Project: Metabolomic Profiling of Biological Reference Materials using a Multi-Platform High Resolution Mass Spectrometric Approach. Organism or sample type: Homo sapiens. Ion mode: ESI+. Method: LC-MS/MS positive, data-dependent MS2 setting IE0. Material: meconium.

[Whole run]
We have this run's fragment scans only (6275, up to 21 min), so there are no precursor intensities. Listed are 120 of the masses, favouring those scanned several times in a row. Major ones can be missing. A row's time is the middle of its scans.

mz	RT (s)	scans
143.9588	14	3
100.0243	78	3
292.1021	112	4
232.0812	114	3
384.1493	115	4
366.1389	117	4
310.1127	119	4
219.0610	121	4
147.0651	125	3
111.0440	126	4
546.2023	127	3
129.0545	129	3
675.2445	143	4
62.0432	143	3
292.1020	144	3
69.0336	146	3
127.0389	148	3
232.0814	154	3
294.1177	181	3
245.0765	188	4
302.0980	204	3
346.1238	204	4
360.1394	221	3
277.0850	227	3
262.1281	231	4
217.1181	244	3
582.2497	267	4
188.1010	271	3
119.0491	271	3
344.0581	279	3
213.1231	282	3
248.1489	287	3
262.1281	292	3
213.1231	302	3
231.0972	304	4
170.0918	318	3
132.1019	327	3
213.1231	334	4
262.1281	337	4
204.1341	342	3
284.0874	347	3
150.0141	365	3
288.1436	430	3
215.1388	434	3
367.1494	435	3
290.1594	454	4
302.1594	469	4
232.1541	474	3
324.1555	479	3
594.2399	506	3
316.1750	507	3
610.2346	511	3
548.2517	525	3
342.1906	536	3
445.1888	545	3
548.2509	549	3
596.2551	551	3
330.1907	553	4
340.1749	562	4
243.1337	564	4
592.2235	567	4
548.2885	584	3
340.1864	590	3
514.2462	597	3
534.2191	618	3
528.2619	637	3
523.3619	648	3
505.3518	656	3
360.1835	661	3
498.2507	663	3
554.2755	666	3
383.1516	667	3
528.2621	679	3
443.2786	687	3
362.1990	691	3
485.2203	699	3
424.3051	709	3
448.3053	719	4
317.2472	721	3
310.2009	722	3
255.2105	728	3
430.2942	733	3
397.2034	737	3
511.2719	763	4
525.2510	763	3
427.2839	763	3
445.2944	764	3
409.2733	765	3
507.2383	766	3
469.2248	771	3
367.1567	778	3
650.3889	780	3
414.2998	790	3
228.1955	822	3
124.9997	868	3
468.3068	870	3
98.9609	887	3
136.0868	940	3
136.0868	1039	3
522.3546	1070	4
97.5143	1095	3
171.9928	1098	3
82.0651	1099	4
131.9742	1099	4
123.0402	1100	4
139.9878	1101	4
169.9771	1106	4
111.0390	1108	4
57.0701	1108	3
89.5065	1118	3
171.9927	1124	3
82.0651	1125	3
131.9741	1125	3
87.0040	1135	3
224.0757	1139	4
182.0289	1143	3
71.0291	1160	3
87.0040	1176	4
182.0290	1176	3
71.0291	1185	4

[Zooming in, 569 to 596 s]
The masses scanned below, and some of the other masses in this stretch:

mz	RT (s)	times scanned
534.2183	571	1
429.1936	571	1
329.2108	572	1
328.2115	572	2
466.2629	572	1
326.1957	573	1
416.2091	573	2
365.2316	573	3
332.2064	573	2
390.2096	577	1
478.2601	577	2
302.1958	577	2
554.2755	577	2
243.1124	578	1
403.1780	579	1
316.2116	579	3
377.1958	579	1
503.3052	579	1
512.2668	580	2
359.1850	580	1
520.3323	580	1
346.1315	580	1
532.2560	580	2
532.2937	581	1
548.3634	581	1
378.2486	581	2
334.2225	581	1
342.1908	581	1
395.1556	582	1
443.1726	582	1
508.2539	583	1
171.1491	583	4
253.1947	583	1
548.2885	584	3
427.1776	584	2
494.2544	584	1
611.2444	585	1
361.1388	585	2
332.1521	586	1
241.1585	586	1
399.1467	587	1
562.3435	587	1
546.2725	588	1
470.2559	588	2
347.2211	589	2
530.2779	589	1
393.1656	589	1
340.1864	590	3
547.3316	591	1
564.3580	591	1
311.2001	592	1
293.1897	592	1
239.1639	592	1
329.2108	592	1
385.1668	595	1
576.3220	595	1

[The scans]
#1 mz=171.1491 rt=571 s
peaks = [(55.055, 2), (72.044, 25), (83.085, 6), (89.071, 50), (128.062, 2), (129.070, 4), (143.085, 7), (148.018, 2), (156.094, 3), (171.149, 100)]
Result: Ion C9H19N2O+, likely [M+H]+ of C9H18N2O; structure open.
Ranked candidates for C9H18N2O [M+H]+: 0.36 3-Cyclohexyl-1,1-dimethylurea, CN(C)C(=O)NC1CCCCC1; 0.64 not listed
Peaks: 72.044 C3H6NO+ (loss of C6H13N); 83.085 C6H11+ (loss of C3H8N2O); 89.071 C3H9N2O+ (loss of C6H10); 171.149 C9H19N2O+ (precursor)

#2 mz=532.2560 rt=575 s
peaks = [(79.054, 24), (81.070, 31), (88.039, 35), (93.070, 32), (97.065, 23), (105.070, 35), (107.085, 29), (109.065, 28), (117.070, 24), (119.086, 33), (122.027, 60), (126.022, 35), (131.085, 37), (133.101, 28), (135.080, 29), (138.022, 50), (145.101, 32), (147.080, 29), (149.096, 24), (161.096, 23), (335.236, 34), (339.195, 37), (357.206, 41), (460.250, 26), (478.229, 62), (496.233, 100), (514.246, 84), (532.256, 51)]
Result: Ion C25H42NO9S+, likely [M+H]+ of C25H41NO9S; structure open.
Peaks: 79.054 C6H7+; 81.070 C6H9+; 88.039 C3H6NO2+; 93.070 C7H9+; 97.065 C6H9O+; 105.070 C8H9+; 107.085 C8H11+; 109.065 C7H9O+; 117.070 C9H9+; 119.086 C9H11+; 122.027 C3H8NO2S+; 126.022 C2H8NO3S+; 131.085 C10H11+; 133.101 C10H13+; 135.080 C9H11O+; 138.022 C3H8NO3S+; 145.101 C11H13+; 147.080 C10H11O+; 149.096 C10H13O+; 161.096 C11H13O+; 335.236 C24H31O+; 339.195 C22H27O3+; 357.206 C22H29O4+; 460.250 C23H40O7S+•; 514.246 C25H40NO8S+ (loss of H2O); 532.256 C25H42NO9S+ (precursor)

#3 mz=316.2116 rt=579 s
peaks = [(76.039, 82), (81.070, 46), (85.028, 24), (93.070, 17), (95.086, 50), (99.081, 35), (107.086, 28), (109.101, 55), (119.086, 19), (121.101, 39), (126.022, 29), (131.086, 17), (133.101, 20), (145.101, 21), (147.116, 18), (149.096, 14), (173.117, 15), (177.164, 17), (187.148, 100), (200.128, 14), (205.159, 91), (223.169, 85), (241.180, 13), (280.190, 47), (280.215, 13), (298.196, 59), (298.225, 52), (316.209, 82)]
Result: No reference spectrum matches. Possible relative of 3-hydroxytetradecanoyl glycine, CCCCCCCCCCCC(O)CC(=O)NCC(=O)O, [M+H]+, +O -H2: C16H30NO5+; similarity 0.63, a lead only. Formula candidates: C16H30NO5+ 0.66. The first would be C16H29NO5 as [M+H]+. Under C16H30NO5+: fragment formulas: 280.190 C16H26NO3+, 241.180 C14H25O3+, 223.169 C14H23O2+, 205.159 C14H21O+, 200.128 C10H18NO3+, 187.148 C14H19+, 177.164 C13H21+, 173.117 C9H17O3+, 149.096 C10H13O+, 147.116 C11H15+, 145.101 C11H13+, 133.101 C10H13+, 131.086 C10H11+, 121.101 C9H13+, 119.086 C9H11+, 109.101 C8H13+, 107.086 C8H11+, 99.081 C6H11O+, 95.086 C7H11+, 93.070 C7H9+, 85.028 C4H5O2+, 81.070 C6H9+, 76.039 C2H6NO2+. Neutral losses: 2 H2O to 280.190, C2H5NO2 to 241.180.

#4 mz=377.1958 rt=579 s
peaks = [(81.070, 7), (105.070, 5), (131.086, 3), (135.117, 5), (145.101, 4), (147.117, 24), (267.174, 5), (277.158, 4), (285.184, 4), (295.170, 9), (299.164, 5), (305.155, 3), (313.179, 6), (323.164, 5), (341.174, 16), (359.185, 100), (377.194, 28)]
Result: Ion C21H29O6+, likely [M+H]+ of C21H28O6; structure open.
Ranked candidates for C21H28O6 [M+H]+: 0.24 CC12OC=C3CCC4C(C(=O)OC(CO1)C32)C(O)C=C1CC(O)CCC14C; 0.12 CC12CCC(O)CC1=CCC1C(=O)OC3COC4(C)OC=C(CCC12)C34O; 0.12 CC12CC(O)C(=O)C=C1CCC1C2C2CC3(C(O)O2)C(C(=O)CO)CCC13; 0.08 CC12CCC3C(CCC4=CC(=O)CC(O)(O)C43C)C1CCC2C(=O)C(=O)O; 0.44 not listed
Peaks: 81.070 C6H9+; 105.070 C8H9+; 135.117 C10H15+; 145.101 C11H13+; 147.117 C11H15+; 267.174 C19H23O+; 277.158 C20H21O+; 285.184 C19H25O2+ (loss of C2H4O4); 295.170 C20H23O2+; 299.164 C19H23O3+ (loss of C2H6O3); 313.179 C20H25O3+ (loss of CH2O2 + H2O); 323.164 C21H23O3+ (loss of 3 H2O); 341.174 C21H25O4+ (loss of 2 H2O); 359.185 C21H27O5+ (loss of H2O); 377.194 C21H29O6+ (precursor)

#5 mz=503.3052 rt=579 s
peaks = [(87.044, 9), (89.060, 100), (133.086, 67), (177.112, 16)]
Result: [M+H]+, C22H46O12, OCCOCCOCCOCCOCCOCCOCCOCCOCCOCCOCCO, undecaethylene glycol [level 2].
Peaks: 87.044 C4H7O2+; 89.060 C4H9O2+; 133.086 C6H13O3+; 177.112 C8H17O4+

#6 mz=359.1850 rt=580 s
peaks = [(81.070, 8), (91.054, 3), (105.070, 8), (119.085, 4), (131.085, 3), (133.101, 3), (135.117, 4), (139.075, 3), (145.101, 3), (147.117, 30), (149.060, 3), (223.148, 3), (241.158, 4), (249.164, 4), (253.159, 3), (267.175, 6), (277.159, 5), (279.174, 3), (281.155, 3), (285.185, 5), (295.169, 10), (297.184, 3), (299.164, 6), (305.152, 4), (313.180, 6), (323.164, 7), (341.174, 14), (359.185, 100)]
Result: Elutes with scan 4, and the two masses fit one molecule, C21H28O6, as [M+H]+ there and [M+H-H2O]+ here. The ion is then C21H27O5+.
Peaks: 81.070 C6H9+; 91.054 C7H7+; 105.070 C8H9+; 119.085 C9H11+; 131.085 C10H11+; 133.101 C10H13+; 135.117 C10H15+; 139.075 C8H11O2+; 145.101 C11H13+; 147.117 C11H15+; 149.060 C9H9O2+; 223.148 C17H19+; 241.158 C17H21O+; 249.164 C19H21+; 253.159 C18H21O+; 267.175 C19H23O+ (loss of C2H4O4); 277.159 C20H21O+; 279.174 C20H23O+ (loss of CH4O4); 285.185 C19H25O2+ (loss of C2H2O3); 295.169 C20H23O2+ (loss of CH2O2 + H2O); 297.184 C20H25O2+ (loss of CH2O3); 299.164 C19H23O3+ (loss of C2H4O2); 305.152 C21H21O2+ (loss of 3 H2O); 313.180 C20H25O3+ (loss of CH2O2); 323.164 C21H23O3+ (loss of 2 H2O); 341.174 C21H25O4+ (loss of H2O); 359.185 C21H27O5+ (precursor)

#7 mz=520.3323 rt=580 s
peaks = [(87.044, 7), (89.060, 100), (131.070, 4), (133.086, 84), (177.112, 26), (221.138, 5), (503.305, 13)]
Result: Appears at about the same time as scan 5, and together they fit one molecule, C22H46O12, as [M+H]+ there and [M+NH4]+ here. Neutral formula C22H46O12 ([M+NH4]+); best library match undecaethylene glycol, SMILES OCCOCCOCCOCCOCCOCCOCCOCCOCCOCCOCCO.
Peaks: 87.044 C4H7O2+; 89.060 C4H9O2+; 131.070 C6H11O3+; 133.086 C6H13O3+; 177.112 C8H17O4+; 221.138 C10H21O5+; 503.305 C22H47O12+ (loss of NH3)

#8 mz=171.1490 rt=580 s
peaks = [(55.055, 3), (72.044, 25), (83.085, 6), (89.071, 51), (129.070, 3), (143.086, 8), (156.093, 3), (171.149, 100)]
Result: Ion C9H19N2O+, likely [M+H]+ of C9H18N2O; structure open.
Ranked candidates for C9H18N2O [M+H]+: 0.36 3-Cyclohexyl-1,1-dimethylurea, CN(C)C(=O)NC1CCCCC1; 0.64 not listed
Peaks: 55.055 C4H7+; 72.044 C3H6NO+ (loss of C6H13N); 83.085 C6H11+ (loss of C3H8N2O); 89.071 C3H9N2O+ (loss of C6H10); 171.149 C9H19N2O+ (precursor)

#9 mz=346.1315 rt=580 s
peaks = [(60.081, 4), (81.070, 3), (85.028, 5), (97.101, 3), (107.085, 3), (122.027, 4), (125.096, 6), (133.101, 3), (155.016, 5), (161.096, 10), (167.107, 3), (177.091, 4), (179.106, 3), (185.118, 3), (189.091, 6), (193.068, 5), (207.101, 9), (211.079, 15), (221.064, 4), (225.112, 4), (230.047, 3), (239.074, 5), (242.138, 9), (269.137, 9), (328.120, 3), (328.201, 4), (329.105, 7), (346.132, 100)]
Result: Ion C15H24NO6S+, likely [M+H]+ of C15H23NO6S; structure open.
Peaks: 60.081 C3H10N+; 81.070 C6H9+; 85.028 C4H5O2+; 97.101 C7H13+; 107.085 C8H11+; 122.027 C3H8NO2S+; 125.096 C8H13O+; 133.101 C10H13+; 155.016 C7H7O2S+; 161.096 C11H13O+; 167.107 C10H15O2+; 177.091 C11H13O2+; 179.106 C11H15O2+; 185.118 C10H17O3+; 189.091 C12H13O2+; 193.068 C11H13OS+; 207.101 C12H15O3+; 211.079 C11H15O2S+; 221.064 C12H13O2S+; 225.112 C12H17O4+; 230.047 C9H12NO4S+; 239.074 C12H15O3S+; 242.138 C12H20NO4+; 328.120 C15H22NO5S+ (loss of H2O); 329.105 C15H21O6S+ (loss of NH3); 346.132 C15H24NO6S+ (precursor)

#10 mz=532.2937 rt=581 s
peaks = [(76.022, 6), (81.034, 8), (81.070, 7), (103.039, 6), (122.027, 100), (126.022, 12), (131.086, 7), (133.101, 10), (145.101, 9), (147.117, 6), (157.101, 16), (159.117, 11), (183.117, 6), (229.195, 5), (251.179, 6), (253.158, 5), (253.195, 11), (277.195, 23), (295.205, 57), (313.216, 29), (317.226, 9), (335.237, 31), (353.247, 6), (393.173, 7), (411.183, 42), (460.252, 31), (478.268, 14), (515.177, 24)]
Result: Ion formula probably C22H46NO13+. A better scan would help confirm this.

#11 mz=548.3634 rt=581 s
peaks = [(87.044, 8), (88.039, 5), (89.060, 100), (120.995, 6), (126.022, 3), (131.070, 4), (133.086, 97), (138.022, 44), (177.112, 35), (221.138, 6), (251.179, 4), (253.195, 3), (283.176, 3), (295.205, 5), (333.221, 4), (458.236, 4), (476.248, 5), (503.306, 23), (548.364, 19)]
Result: Ion C24H54NO12+, likely [M+NH4]+ of C24H50O12; structure open.
Ranked candidates for C24H50O12 [M+NH4]+: 0.13 CCOCCOCCOCCOCCOCCOCCOCCOCCOCCOCCOCCO (in silico); 0.87 not listed
Peaks: 87.044 C4H7O2+; 89.060 C4H9O2+; 131.070 C6H11O3+; 133.086 C6H13O3+; 177.112 C8H17O4+; 221.138 C10H21O5+; 295.205 C21H27O+; 503.306 C22H47O12+ (loss of C2H7N); 548.364 C24H54NO12+ (precursor)

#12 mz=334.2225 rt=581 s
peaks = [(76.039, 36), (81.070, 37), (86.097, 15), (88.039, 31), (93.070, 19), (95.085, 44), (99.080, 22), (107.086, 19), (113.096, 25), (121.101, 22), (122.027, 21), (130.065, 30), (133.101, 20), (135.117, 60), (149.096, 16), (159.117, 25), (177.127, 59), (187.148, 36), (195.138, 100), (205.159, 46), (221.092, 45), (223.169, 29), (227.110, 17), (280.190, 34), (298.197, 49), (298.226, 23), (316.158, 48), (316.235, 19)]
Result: The ion is C16H32NO6+. Another ion of the same compound would help confirm this.
Peaks: 76.039 C2H6NO2+; 81.070 C6H9+; 86.097 C5H12N+; 88.039 C3H6NO2+; 93.070 C7H9+; 95.085 C7H11+; 99.080 C6H11O+; 107.086 C8H11+; 113.096 C7H13O+; 121.101 C9H13+; 130.065 C9H8N+; 133.101 C10H13+; 135.117 C10H15+; 149.096 C10H13O+; 159.117 C12H15+; 177.127 C12H17O+; 187.148 C14H19+; 205.159 C14H21O+; 223.169 C14H23O2+; 280.190 C16H26NO3+ (loss of 3 H2O)

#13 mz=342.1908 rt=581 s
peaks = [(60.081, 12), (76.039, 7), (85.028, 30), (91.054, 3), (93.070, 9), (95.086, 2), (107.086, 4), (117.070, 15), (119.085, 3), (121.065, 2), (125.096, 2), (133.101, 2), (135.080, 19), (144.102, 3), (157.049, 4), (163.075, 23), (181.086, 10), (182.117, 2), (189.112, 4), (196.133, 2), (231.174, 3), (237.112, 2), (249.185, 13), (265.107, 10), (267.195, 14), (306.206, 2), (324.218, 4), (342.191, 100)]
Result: Lipid: CAR 10:3;O2 (C17H27NO6, [M+H]+). The places of the oxygens and of any double bond are not determined.
Peaks: 60.081 C3H10N+; 76.039 C2H6NO2+; 85.028 C4H5O2+; 91.054 C7H7+; 93.070 C7H9+; 95.086 C7H11+; 107.086 C8H11+; 117.070 C9H9+; 119.085 C9H11+; 121.065 C8H9O+; 125.096 C8H13O+; 133.101 C10H13+; 135.080 C9H11O+; 144.102 C7H14NO2+; 157.049 C7H9O4+; 163.075 C10H11O2+; 181.086 C10H13O3+; 182.117 C10H16NO2+; 189.112 C9H17O4+; 196.133 C11H18NO2+; 231.174 C16H23O+; 237.112 C13H17O4+; 249.185 C16H25O2+ (loss of CH3NO4); 265.107 C14H17O5+; 267.195 C16H27O3+ (loss of CHNO3); 342.191 C17H28NO6+ (precursor)

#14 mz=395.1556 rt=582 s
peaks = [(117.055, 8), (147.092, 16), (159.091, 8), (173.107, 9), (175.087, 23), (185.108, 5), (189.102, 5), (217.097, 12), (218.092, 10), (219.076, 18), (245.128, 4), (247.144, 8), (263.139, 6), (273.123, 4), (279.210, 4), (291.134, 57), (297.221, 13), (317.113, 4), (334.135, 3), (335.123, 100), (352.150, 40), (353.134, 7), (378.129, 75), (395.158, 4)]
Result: The ion is C17H23N4O7+.
Peaks: 117.055 C5H9O3+; 147.092 C9H11N2+; 159.091 C10H11N2+; 173.107 C11H13N2+; 175.087 C10H11N2O+; 185.108 C12H13N2+; 189.102 C11H13N2O+; 217.097 C12H13N2O2+; 218.092 C11H12N3O2+; 219.076 C11H11N2O3+; 245.128 C14H17N2O2+; 247.144 C14H19N2O2+; 263.139 C14H19N2O3+; 291.134 C15H19N2O4+; 335.123 C16H19N2O6+ (loss of CH4N2O); 352.150 C16H22N3O6+ (loss of HNCO); 353.134 C16H21N2O7+ (loss of CH2N2); 378.129 C17H20N3O7+ (loss of NH3); 395.158 C17H23N4O7+ (precursor)

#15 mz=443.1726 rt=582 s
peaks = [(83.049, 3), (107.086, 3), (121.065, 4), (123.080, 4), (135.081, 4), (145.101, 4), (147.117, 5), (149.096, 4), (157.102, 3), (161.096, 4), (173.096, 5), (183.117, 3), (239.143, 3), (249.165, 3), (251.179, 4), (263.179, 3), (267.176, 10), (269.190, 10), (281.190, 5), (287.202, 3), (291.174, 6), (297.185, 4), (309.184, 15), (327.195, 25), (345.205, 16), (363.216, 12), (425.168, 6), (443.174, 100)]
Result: The ion is C21H31O8S+.
Peaks: 83.049 C5H7O+; 107.086 C8H11+; 121.065 C8H9O+; 123.080 C8H11O+; 135.081 C9H11O+; 145.101 C11H13+; 147.117 C11H15+; 149.096 C10H13O+; 157.102 C12H13+; 161.096 C11H13O+; 173.096 C12H13O+; 183.117 C14H15+; 239.143 C17H19O+; 251.179 C19H23+; 263.179 C20H23+; 269.190 C19H25O+; 281.190 C20H25O+; 287.202 C19H27O2+; 297.185 C20H25O2+; 345.205 C21H29O4+ (loss of H2O4S); 363.216 C21H31O5+ (loss of SO3); 443.174 C21H31O8S+ (precursor)

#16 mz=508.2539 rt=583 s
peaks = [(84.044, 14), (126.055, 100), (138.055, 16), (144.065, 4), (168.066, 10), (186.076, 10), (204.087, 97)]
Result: Ion formula probably C26H38NO9+.
Peaks: 84.044 C4H6NO+; 126.055 C6H8NO2+; 138.055 C7H8NO2+; 168.066 C8H10NO3+; 186.076 C8H12NO4+; 204.087 C8H14NO5+

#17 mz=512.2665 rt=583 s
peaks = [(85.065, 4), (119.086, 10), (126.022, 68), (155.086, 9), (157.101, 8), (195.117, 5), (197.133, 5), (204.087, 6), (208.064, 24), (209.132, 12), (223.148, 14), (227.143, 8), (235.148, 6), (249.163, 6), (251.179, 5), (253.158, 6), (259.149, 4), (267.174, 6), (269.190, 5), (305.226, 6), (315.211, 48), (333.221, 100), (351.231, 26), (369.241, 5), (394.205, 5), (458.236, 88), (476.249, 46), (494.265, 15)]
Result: Ion C26H42NO7S+, likely [M+H]+ of C26H41NO7S; structure open.
Peaks: 85.065 C5H9O+; 119.086 C9H11+; 126.022 C2H8NO3S+; 155.086 C12H11+; 157.101 C12H13+; 195.117 C15H15+; 197.133 C15H17+; 204.087 C8H14NO5+; 208.064 C7H14NO4S+; 209.132 C16H17+; 223.148 C17H19+; 227.143 C16H19O+; 235.148 C18H19+; 249.163 C19H21+; 251.179 C19H23+; 253.158 C18H21O+; 259.149 C20H19+; 267.174 C19H23O+; 269.190 C19H25O+; 305.226 C23H29+; 315.211 C24H27+; 333.221 C24H29O+; 351.231 C24H31O2+; 369.241 C24H33O3+; 394.205 C21H32NO4S+; 458.236 C26H36NO4S+ (loss of 3 H2O)

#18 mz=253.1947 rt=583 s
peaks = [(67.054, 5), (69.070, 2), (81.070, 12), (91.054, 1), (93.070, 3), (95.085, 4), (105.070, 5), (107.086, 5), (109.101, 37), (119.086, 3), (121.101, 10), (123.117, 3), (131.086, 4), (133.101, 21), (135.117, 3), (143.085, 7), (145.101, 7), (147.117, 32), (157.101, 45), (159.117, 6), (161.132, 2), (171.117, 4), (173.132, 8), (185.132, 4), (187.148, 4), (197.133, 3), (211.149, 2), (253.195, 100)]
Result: The ion is C19H25+.
Peaks: 67.054 C5H7+; 69.070 C5H9+; 81.070 C6H9+; 93.070 C7H9+; 95.085 C7H11+; 105.070 C8H9+; 107.086 C8H11+; 109.101 C8H13+; 119.086 C9H11+; 121.101 C9H13+; 123.117 C9H15+; 131.086 C10H11+; 133.101 C10H13+; 135.117 C10H15+; 143.085 C11H11+; 145.101 C11H13+; 147.117 C11H15+; 157.101 C12H13+ (loss of C7H12); 159.117 C12H15+ (loss of C7H10); 171.117 C13H15+ (loss of C6H10); 173.132 C13H17+ (loss of C6H8); 185.132 C14H17+ (loss of C5H8); 187.148 C14H19+ (loss of C5H6); 197.133 C15H17+ (loss of C4H8); 211.149 C16H19+ (loss of C3H6); 253.195 C19H25+ (precursor)

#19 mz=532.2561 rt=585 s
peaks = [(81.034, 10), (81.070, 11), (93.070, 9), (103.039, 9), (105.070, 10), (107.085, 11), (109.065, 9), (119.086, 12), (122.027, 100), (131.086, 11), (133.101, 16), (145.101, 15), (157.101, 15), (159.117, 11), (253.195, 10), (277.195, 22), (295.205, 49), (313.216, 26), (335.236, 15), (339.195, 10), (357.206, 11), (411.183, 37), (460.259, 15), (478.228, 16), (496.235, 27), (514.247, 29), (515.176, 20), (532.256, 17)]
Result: Ion formula probably C25H42NO9S+.
Peaks: 81.034 C5H5O+; 81.070 C6H9+; 93.070 C7H9+; 103.039 C4H7O3+; 105.070 C8H9+; 107.085 C8H11+; 109.065 C7H9O+; 119.086 C9H11+; 122.027 C3H8NO2S+; 131.086 C10H11+; 133.101 C10H13+; 145.101 C11H13+; 157.101 C12H13+; 159.117 C12H15+; 253.195 C19H25+; 277.195 C21H25+; 313.216 C21H29O2+; 335.236 C24H31O+; 339.195 C22H27O3+; 357.206 C22H29O4+; 411.183 C21H31O6S+; 496.235 C25H38NO7S+ (loss of 2 H2O); 514.247 C25H40NO8S+ (loss of H2O); 532.256 C25H42NO9S+ (precursor)

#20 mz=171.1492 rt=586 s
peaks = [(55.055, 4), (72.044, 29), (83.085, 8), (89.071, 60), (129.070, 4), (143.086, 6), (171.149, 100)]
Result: Ion C9H19N2O+, likely [M+H]+ of C9H18N2O; structure open.
Ranked candidates for C9H18N2O [M+H]+: 0.37 3-Cyclohexyl-1,1-dimethylurea, CN(C)C(=O)NC1CCCCC1; 0.63 not listed
Peaks: 55.055 C4H7+; 72.044 C3H6NO+ (loss of C6H13N); 83.085 C6H11+ (loss of C3H8N2O); 89.071 C3H9N2O+ (loss of C6H10); 171.149 C9H19N2O+ (precursor)

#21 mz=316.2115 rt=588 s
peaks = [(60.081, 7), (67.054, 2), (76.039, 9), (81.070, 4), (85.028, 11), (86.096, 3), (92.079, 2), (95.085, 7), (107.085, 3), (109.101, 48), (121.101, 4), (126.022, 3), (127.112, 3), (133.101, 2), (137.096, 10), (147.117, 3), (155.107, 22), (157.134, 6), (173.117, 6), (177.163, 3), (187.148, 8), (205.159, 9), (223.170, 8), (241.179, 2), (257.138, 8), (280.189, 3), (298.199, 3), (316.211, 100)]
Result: Tentatively the lipid CAR 9:1;O (C16H29NO5, [M+H]+).
Peaks: 60.081 C3H10N+; 67.054 C5H7+; 76.039 C2H6NO2+; 81.070 C6H9+; 85.028 C4H5O2+; 86.096 C5H12N+; 95.085 C7H11+; 107.085 C8H11+; 109.101 C8H13+; 121.101 C9H13+; 127.112 C8H15O+; 133.101 C10H13+; 137.096 C9H13O+; 147.117 C11H15+; 155.107 C9H15O2+; 173.117 C9H17O3+; 177.163 C13H21+; 187.148 C14H19+; 205.159 C14H21O+; 223.170 C14H23O2+ (loss of C2H7NO3); 241.179 C14H25O3+ (loss of C2H5NO2); 257.138 C13H21O5+ (loss of C3H9N); 316.211 C16H30NO5+ (precursor)

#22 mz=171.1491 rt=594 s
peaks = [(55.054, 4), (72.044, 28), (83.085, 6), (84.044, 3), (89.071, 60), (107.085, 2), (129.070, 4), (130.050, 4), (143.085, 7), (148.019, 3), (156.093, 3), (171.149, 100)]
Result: Ion C9H19N2O+, likely [M+H]+ of C9H18N2O; structure open.
Ranked candidates for C9H18N2O [M+H]+: 0.37 3-Cyclohexyl-1,1-dimethylurea, CN(C)C(=O)NC1CCCCC1; 0.63 not listed
Peaks: 55.054 C4H7+; 72.044 C3H6NO+ (loss of C6H13N); 83.085 C6H11+ (loss of C3H8N2O); 84.044 C4H6NO+ (loss of C5H13N); 89.071 C3H9N2O+ (loss of C6H10); 171.149 C9H19N2O+ (precursor)

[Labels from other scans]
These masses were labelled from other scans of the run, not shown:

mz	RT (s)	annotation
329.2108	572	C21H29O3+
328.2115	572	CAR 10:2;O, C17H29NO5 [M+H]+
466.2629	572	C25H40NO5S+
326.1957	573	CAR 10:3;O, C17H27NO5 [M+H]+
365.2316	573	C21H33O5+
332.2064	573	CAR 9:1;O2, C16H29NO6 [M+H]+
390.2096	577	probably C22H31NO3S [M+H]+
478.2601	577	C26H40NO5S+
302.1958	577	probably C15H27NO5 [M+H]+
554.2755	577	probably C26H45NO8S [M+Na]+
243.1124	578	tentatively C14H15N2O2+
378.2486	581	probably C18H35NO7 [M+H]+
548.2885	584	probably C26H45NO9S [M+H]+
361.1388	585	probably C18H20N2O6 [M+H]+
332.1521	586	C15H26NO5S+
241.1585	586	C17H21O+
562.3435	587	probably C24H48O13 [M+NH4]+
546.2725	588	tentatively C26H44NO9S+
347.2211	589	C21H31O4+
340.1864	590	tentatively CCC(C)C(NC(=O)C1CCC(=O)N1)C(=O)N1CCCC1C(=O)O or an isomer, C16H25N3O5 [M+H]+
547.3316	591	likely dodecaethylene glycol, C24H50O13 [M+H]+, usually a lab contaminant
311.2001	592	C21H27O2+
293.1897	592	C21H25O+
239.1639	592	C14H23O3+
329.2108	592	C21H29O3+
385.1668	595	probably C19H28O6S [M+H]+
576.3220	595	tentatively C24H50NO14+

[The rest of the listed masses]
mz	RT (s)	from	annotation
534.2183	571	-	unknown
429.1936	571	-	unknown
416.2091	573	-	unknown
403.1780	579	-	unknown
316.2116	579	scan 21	tentatively CAR 9:1;O, C16H29NO5 [M+H]+
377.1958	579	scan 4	probably C21H28O6 [M+H]+
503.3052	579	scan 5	putatively undecaethylene glycol, C22H46O12 [M+H]+, usually a lab contaminant
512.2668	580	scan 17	probably C26H41NO7S [M+H]+
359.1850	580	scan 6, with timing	probably [M+H-H2O]+ of the molecule that gives 377.1958 (C21H28O6)
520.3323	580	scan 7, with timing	probably [M+NH4]+ of the molecule that gives 503.3052 (putatively undecaethylene glycol), usually a lab contaminant
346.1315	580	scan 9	probably C15H23NO6S [M+H]+
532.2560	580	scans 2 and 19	probably C25H41NO9S [M+H]+
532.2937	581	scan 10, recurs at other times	tentatively C22H46NO13+ (perhaps background, or a peak's tail)
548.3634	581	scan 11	probably C24H50O12 [M+NH4]+
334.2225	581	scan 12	probably C16H32NO6+
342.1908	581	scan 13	CAR 10:3;O2, C17H27NO6 [M+H]+
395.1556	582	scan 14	C17H23N4O7+
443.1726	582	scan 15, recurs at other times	C21H31O8S+ (perhaps background, or a peak's tail)
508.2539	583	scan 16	tentatively C26H38NO9+
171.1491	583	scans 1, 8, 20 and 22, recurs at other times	probably C9H18N2O [M+H]+ (perhaps background, or a peak's tail)
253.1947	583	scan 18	C19H25+
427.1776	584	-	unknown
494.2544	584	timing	probably [M+H-H2O]+ of the molecule that gives 512.2668 (C26H41NO7S)
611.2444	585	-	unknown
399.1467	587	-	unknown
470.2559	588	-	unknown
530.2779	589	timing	probably [M+H-H2O]+ of the molecule that gives 548.2885 (C26H45NO9S)
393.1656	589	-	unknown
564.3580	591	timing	probably [M+NH4]+ of the molecule that gives 547.3316 (likely dodecaethylene glycol), usually a lab contaminant

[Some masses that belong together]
- At 579 s, 2 masses probably come from one molecule, C21H28O6: 377.1958 [M+H]+ and 359.1850 [M+H-H2O]+.
- At 579 s, 2 masses probably come from one molecule, putatively undecaethylene glycol (C22H46O12), usually a lab contaminant: 503.3052 [M+H]+ and 520.3323 [M+NH4]+.
- At 580 s, 2 masses probably come from one molecule, C26H41NO7S: 512.2668 [M+H]+ and 494.2544 [M+H-H2O]+.
- At 584 s, 2 masses probably come from one molecule, C26H45NO9S: 548.2885 [M+H]+ and 530.2779 [M+H-H2O]+.
- At 591 s, 2 masses probably come from one molecule, likely dodecaethylene glycol (C24H50O13), usually a lab contaminant: 547.3316 [M+H]+ and 564.3580 [M+NH4]+.